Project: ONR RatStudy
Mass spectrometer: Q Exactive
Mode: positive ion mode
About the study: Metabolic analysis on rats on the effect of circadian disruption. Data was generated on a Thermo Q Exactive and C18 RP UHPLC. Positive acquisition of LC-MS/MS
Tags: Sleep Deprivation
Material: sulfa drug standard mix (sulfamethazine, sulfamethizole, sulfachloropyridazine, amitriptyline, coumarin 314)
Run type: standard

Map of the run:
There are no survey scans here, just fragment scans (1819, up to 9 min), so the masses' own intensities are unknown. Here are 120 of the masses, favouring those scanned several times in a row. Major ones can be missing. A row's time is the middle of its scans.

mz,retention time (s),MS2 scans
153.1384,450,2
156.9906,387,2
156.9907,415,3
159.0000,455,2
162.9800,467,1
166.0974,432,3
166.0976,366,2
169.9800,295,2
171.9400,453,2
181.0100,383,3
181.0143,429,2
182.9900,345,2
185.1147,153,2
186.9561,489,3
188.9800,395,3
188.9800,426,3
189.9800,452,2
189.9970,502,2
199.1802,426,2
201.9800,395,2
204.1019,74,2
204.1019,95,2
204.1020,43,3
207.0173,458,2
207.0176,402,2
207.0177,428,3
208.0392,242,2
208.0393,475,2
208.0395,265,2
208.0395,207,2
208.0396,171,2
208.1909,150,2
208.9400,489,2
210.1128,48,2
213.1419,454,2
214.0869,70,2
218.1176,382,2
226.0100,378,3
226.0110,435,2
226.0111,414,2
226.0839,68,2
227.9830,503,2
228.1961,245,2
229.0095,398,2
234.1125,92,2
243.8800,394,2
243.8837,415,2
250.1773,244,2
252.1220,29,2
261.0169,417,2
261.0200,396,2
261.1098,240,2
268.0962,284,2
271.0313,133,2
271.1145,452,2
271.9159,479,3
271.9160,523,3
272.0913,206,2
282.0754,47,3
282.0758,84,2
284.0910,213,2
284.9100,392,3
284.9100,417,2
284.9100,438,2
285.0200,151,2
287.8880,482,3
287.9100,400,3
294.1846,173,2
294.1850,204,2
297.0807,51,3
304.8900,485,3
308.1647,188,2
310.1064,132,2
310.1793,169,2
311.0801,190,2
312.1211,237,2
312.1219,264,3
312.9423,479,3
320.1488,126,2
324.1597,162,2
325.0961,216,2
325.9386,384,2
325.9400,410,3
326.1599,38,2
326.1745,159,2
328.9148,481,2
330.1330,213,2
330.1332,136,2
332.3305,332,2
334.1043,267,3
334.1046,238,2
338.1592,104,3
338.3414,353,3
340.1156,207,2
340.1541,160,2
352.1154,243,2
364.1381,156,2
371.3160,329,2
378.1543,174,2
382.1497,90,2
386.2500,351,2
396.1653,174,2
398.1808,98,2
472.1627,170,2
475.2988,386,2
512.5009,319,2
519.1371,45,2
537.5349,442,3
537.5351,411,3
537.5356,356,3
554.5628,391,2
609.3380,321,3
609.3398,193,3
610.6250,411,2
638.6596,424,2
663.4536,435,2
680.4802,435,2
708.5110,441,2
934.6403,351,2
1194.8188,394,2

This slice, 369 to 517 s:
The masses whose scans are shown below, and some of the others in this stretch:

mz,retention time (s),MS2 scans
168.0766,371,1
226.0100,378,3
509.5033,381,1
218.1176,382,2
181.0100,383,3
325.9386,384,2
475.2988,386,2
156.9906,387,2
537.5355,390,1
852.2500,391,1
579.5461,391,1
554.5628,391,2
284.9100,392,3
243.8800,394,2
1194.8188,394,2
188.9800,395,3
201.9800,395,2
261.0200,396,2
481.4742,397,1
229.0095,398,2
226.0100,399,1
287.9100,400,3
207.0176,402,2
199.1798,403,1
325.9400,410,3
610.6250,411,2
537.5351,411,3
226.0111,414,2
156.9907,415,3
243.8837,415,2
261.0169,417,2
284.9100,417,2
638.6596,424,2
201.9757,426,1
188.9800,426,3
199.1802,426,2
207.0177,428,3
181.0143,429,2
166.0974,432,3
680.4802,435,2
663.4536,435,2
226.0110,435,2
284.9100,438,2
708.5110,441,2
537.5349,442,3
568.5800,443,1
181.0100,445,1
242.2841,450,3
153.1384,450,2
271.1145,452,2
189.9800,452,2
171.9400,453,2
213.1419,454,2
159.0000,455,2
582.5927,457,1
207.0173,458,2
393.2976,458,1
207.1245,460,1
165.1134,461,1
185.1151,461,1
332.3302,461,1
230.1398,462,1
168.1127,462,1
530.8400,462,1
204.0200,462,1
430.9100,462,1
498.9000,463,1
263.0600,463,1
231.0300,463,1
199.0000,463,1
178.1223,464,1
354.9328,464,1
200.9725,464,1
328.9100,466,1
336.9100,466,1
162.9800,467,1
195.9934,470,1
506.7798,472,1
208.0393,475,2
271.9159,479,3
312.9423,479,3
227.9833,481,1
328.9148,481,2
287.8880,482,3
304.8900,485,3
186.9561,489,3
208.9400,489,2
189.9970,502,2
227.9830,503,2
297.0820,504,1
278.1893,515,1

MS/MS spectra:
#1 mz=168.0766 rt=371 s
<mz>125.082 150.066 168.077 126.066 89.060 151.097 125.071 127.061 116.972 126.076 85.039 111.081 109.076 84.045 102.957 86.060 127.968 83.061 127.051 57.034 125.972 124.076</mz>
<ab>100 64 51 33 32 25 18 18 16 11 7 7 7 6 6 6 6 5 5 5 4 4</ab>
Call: Likely formula C7H9N3O2 ([M+H]+, ion C7H10N3O2+).

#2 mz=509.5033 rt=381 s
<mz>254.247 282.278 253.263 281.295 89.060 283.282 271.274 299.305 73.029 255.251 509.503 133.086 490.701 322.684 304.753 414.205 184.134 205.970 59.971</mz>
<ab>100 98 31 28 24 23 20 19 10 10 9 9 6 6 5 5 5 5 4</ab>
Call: Likely N-[2-(tetradecanoylamino)ethyl]hexadecanamide, CCCCCCCCCCCCCCCC(=O)NCCNC(=O)CCCCCCCCCCCCC or a close isomer (C32H64N2O2, [M+H]+).
Annotated peaks: 73.029 C3H5O2+; 184.134 C10H18NO2+; 253.263 C16H33N2+; 254.247 C16H32NO+; 271.274 C16H35N2O+; 281.295 C18H37N2+; 282.278 C18H36NO+; 299.305 C18H39N2O+; 509.503 C32H65N2O2+ (precursor)

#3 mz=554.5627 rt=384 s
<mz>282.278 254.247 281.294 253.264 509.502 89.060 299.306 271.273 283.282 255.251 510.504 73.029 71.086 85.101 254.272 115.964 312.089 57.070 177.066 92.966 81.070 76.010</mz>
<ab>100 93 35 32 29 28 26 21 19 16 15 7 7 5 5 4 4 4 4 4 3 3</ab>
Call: Ion formula probably C34H72N3O2+. This ion alone may not settle the call.
Annotated peaks: 71.086 C5H11+; 73.029 C3H5O2+; 85.101 C6H13+; 253.264 C16H33N2+; 254.247 C16H32NO+; 271.273 C16H35N2O+; 281.294 C18H37N2+; 282.278 C18H36NO+; 299.306 C18H39N2O+; 509.502 C32H65N2O2+ loss of C2H7N

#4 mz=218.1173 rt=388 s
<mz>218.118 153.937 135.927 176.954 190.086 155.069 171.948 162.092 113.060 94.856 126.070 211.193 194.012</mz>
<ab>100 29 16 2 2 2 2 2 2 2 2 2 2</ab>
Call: Ion formula probably C13H16NO2+. The call may need more than this one scan.

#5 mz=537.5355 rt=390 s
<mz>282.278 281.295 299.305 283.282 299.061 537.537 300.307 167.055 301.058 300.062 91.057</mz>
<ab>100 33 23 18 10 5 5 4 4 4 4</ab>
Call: Likely N-[2-(hexadecanoylamino)ethyl]hexadecanamide, CCCCCCCCCCCCCCCC(=O)NCCNC(=O)CCCCCCCCCCCCCCC or a close isomer (C34H68N2O2, [M+H]+). Class: Fatty Acyls.
Annotated peaks: 281.295 C18H37N2+; 282.278 C18H36NO+; 299.305 C18H39N2O+; 537.537 C34H69N2O2+ (precursor)

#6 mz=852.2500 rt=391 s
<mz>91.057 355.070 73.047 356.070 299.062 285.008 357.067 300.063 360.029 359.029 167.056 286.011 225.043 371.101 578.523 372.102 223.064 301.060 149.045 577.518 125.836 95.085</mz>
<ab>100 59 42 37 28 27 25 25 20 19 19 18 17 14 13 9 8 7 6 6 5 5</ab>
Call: Likely siloxane background ion.

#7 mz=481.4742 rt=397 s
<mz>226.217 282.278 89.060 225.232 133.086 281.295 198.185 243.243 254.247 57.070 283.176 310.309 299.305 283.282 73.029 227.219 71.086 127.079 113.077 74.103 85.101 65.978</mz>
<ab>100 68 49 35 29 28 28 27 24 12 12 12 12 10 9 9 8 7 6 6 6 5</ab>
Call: Likely formula C30H60N2O2 ([M+H]+, ion C30H61N2O2+).
Annotated peaks: 57.070 C4H9+; 71.086 C5H11+; 73.029 C3H5O2+; 85.101 C6H13+; 198.185 C12H24NO+; 225.232 C14H29N2+; 226.217 C14H28NO+; 243.243 C14H31N2O+; 254.247 C16H32NO+; 281.295 C18H37N2+; 282.278 C18H36NO+; 299.305 C18H39N2O+; 310.309 C20H40NO+
Chance of each structure for C30H60N2O2 [M+H]+: CCCCCCCCCCCCCCCC(=O)NCCNC(=O)CCCCCCCCCCC (in silico) (16%); other (84%)

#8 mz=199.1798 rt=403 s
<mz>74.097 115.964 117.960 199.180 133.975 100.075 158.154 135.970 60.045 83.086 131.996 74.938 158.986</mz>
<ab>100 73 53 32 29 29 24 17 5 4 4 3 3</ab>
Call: Likely formula C11H22N2O ([M+H]+, ion C11H23N2O+).

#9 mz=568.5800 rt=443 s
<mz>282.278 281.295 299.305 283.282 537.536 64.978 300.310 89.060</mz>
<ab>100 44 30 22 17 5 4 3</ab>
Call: Tentatively N-[2-(hexadecanoylamino)ethyl]heptadecanamide, CCCCCCCCCCCCCCCCC(=O)NCCNC(=O)CCCCCCCCCCCCCCC or a related isomer (C35H70N2O2, [M+NH4]+).
Annotated peaks: 281.295 C18H37N2+; 282.278 C18H36NO+; 299.305 C18H39N2O+; 537.536 C34H69N2O2+ loss of CH5N

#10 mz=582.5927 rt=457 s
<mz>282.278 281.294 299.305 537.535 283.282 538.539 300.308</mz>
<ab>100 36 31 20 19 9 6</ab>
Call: Likely N-[2-(hexadecanoylamino)ethyl]octadecanamide, CCCCCCCCCCCCCCCCCC(=O)NCCNC(=O)CCCCCCCCCCCCCCC or a close isomer (C36H72N2O2, [M+NH4]+).
Annotated peaks: 281.294 C18H37N2+; 282.278 C18H36NO+; 299.305 C18H39N2O+; 537.535 C34H69N2O2+ loss of C2H7N

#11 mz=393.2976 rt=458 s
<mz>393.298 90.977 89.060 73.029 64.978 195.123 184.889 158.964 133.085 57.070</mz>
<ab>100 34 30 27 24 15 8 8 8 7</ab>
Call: Ion formula probably C22H42NaO4+.

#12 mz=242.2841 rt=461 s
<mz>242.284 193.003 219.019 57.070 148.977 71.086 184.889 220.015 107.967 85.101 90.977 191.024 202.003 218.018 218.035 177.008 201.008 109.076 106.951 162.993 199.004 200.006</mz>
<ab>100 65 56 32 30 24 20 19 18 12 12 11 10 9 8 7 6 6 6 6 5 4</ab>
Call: Composition C16H36N+; not identified further. Some main peaks are unassigned, so the spectrum may be mixed.

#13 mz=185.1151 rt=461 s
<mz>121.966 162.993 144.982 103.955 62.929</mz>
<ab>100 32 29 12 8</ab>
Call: Likely inorganic or metal-containing ion.

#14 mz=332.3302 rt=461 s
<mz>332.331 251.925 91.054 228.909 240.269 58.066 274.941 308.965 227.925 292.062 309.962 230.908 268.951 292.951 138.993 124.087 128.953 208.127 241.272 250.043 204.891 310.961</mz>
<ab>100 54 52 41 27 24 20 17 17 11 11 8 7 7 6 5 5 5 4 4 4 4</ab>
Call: Composition C23H42N+; not identified further.

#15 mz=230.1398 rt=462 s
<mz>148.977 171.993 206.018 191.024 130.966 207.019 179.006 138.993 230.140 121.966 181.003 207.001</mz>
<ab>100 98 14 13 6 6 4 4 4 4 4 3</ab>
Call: Composition C12H16N5+; not identified further. A better scan would help confirm this. Some main peaks are unassigned, so the spectrum may be mixed.

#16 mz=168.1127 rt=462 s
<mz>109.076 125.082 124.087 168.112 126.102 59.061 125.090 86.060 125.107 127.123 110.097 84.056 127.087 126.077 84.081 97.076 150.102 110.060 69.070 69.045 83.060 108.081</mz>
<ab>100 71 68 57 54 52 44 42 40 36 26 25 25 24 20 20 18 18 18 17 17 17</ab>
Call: Likely formula C8H13N3O ([M+H]+, ion C8H14N3O+).
Annotated peaks: 59.061 C2H7N2+; 69.045 C3H5N2+ loss of C5H9NO; 69.070 C5H9+ loss of C3H5N3O; 83.060 C4H7N2+ loss of C4H7NO; 84.056 C3H6N3+ loss of C5H8O; 84.081 C5H10N+ loss of C3H4N2O; 86.060 C4H8NO+ loss of C4H6N2; 97.076 C5H9N2+ loss of C3H5NO; 108.081 C7H10N+ loss of CH4N2O; 109.076 C6H9N2+ loss of C2H5NO; 110.060 C6H8NO+ loss of C2H6N2; 110.097 C7H12N+ loss of CH2N2O; 124.087 C6H10N3+ loss of C2H4O; 125.107 C7H13N2+ loss of HNCO; 126.102 C6H12N3+ loss of C2H2O; 127.087 C6H11N2O+ loss of C2H3N; 150.102 C8H12N3+ loss of H2O; 168.112 C8H14N3O+ (precursor)

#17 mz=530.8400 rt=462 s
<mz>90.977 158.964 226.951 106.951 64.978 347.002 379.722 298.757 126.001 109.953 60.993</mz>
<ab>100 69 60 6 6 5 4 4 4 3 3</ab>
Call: Likely salt cluster ion: C5H9O12Cl2Na7K+.

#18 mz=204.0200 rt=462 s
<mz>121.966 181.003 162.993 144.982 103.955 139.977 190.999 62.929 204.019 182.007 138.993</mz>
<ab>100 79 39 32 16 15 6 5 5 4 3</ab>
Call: Likely metal adduct ion.

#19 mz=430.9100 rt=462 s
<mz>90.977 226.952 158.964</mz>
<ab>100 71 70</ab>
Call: Likely salt cluster ion.

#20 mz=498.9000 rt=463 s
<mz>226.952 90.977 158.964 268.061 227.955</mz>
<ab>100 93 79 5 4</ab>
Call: Likely salt cluster ion.

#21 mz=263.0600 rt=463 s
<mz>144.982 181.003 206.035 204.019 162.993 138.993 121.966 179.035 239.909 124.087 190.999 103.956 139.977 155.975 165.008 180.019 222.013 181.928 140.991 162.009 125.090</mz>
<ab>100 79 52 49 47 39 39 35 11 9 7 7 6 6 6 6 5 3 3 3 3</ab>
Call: Likely iron adduct ion: FeC12H17NO2+.

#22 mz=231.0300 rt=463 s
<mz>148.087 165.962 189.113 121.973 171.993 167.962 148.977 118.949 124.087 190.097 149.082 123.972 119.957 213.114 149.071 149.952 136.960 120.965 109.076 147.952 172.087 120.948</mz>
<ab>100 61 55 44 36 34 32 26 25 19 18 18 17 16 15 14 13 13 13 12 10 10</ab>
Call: Likely iron adduct ion: FeC6H13N3O3+. A better scan would help confirm this.

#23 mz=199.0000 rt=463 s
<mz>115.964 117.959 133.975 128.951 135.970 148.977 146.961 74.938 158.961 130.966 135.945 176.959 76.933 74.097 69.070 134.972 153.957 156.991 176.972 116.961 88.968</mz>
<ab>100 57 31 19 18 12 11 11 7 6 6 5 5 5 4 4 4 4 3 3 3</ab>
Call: Likely inorganic or metal-containing ion.

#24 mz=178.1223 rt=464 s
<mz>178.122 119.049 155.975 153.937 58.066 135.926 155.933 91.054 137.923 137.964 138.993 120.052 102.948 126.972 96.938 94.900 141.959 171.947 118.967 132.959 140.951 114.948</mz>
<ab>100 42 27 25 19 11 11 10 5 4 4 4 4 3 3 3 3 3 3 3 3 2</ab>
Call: Likely formula C11H16NO ([M]+, ion C11H16NO+).

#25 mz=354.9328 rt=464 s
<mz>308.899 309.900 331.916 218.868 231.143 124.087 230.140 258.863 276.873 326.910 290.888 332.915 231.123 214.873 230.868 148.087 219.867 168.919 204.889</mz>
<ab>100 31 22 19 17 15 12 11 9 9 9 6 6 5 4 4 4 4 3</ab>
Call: Likely inorganic or metal-containing ion.

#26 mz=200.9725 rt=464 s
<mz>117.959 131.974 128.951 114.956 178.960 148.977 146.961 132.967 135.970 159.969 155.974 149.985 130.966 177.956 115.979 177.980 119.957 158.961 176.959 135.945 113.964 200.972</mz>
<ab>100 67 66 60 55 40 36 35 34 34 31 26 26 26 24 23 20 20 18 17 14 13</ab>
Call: Ion formula probably C9H3ClNaO2+.

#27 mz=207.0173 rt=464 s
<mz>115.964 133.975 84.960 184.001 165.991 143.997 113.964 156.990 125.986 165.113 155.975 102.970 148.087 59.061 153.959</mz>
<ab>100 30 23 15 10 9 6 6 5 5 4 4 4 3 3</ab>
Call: Likely inorganic or metal-containing ion.

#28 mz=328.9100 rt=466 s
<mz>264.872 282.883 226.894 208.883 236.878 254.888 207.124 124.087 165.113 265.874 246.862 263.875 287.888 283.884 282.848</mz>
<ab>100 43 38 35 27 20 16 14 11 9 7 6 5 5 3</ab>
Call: Likely inorganic or metal-containing ion.

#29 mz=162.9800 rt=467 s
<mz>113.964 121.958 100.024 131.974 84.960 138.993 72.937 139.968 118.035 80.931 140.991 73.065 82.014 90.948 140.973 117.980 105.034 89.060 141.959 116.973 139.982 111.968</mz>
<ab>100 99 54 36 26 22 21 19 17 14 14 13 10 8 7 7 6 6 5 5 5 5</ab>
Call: Likely inorganic or metal-containing ion.

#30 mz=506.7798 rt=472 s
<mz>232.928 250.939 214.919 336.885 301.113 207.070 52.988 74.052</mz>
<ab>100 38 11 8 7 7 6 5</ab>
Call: Likely inorganic or metal-containing ion.

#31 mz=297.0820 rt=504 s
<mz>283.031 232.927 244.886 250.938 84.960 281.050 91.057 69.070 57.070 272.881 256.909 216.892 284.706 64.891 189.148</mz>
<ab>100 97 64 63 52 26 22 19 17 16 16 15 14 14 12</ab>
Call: Fragments with one fitting formula: 69.070 C5H9+, 57.070 C4H9+. No formula scored well. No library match.

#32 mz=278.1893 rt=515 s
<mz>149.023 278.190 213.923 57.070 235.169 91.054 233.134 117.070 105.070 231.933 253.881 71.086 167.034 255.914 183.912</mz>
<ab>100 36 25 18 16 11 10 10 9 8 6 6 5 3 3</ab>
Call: Composition C20H24N+; not identified further. Some main peaks are unassigned, so the spectrum may be mixed.

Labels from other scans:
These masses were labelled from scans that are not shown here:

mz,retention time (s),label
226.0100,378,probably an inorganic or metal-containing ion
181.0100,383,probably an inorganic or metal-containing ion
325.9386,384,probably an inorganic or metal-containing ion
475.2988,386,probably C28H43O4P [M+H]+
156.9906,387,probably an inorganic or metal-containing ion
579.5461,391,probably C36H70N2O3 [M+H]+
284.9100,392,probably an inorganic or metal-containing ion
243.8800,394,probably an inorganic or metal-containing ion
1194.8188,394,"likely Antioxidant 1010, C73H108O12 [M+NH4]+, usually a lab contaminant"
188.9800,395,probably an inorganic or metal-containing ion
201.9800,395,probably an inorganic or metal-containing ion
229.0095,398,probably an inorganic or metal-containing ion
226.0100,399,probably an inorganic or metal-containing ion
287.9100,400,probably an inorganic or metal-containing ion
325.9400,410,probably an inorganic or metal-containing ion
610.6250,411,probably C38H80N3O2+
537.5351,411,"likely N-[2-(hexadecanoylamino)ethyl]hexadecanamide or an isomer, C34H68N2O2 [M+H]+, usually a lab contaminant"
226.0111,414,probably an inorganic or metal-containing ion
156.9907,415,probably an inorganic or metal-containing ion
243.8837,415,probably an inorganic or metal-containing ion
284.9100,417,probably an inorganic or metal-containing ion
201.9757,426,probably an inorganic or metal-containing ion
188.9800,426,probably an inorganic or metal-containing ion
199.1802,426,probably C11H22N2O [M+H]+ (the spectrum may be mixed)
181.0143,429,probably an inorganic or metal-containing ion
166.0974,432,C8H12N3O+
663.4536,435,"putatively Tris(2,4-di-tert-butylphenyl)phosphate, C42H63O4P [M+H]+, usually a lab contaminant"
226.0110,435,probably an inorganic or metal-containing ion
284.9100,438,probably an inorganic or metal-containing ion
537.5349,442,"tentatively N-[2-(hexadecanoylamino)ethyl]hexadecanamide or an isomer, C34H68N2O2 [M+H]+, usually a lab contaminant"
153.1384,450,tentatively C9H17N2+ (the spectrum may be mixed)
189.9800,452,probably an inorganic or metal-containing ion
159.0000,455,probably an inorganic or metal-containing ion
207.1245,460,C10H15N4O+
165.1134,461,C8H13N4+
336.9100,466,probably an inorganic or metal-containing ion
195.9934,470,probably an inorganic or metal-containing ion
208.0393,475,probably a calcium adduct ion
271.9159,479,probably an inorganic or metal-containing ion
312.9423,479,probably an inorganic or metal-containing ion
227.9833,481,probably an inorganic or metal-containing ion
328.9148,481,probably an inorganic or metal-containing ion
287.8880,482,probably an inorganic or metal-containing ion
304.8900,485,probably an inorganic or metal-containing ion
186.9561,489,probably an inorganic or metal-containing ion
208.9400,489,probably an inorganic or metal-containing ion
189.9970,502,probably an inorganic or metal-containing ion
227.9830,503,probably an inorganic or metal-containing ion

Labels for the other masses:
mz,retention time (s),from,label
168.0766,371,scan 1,probably C7H9N3O2 [M+H]+
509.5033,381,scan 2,"likely N-[2-(tetradecanoylamino)ethyl]hexadecanamide or an isomer, C32H64N2O2 [M+H]+, usually a lab contaminant"
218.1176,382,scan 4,tentatively C13H16NO2+
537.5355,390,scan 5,"likely N-[2-(hexadecanoylamino)ethyl]hexadecanamide or an isomer, C34H68N2O2 [M+H]+, usually a lab contaminant"
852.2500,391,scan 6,probably a siloxane background ion
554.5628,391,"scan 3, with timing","probably [M+NH4]+ of the molecule that gives 537.5355 (likely N-[2-(hexadecanoylamino)ethyl]hexadecanamide or an isomer), usually a lab contaminant"
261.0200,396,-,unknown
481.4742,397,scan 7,probably C30H60N2O2 [M+H]+
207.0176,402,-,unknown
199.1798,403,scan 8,probably C11H22N2O [M+H]+
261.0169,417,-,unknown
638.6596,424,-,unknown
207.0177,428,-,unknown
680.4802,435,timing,"probably [M+NH4]+ of the molecule that gives 663.4536 (putatively Tris(2,4-di-tert-butylphenyl)phosphate), usually a lab contaminant"
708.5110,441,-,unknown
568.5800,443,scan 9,"tentatively N-[2-(hexadecanoylamino)ethyl]heptadecanamide or an isomer, C35H70N2O2 [M+NH4]+, usually a lab contaminant"
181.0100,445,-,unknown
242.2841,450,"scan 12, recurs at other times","probably C16H36N+ (the spectrum may be mixed) (perhaps background, or a peak's tail)"
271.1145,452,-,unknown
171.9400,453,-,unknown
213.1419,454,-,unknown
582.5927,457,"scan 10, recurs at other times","likely N-[2-(hexadecanoylamino)ethyl]octadecanamide or an isomer, C36H72N2O2 [M+NH4]+, usually a lab contaminant (perhaps background, or a peak's tail)"
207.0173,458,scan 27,probably an inorganic or metal-containing ion
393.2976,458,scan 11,tentatively C22H42NaO4+
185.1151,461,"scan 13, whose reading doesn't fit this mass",unknown
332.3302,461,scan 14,probably C23H42N+
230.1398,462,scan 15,probably C12H16N5+ (the spectrum may be mixed)
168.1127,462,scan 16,probably C8H13N3O [M+H]+
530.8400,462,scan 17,probably a salt cluster ion
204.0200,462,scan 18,probably a metal adduct ion
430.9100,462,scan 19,probably a salt cluster ion
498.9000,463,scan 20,probably a salt cluster ion
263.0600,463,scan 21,probably an iron adduct ion
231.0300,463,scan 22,probably an iron adduct ion
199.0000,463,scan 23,probably an inorganic or metal-containing ion
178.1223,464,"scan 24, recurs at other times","probably C11H16NO [M]+ (perhaps background, or a peak's tail)"
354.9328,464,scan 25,probably an inorganic or metal-containing ion
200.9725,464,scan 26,tentatively C9H3ClNaO2+
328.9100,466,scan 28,probably an inorganic or metal-containing ion
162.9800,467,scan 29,probably an inorganic or metal-containing ion
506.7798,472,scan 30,probably an inorganic or metal-containing ion
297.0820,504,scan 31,unknown
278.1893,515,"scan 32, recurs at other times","probably C20H24N+ (the spectrum may be mixed) (perhaps background, or a peak's tail)"

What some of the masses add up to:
- At 390 s, 2 masses probably come from one molecule, likely N-[2-(hexadecanoylamino)ethyl]hexadecanamide or an isomer (C34H68N2O2), usually a lab contaminant: 537.5355 [M+H]+ and 554.5628 [M+NH4]+.
- At 435 s, 2 masses probably come from one molecule, putatively Tris(2,4-di-tert-butylphenyl)phosphate (C42H63O4P), usually a lab contaminant: 663.4536 [M+H]+ and 680.4802 [M+NH4]+.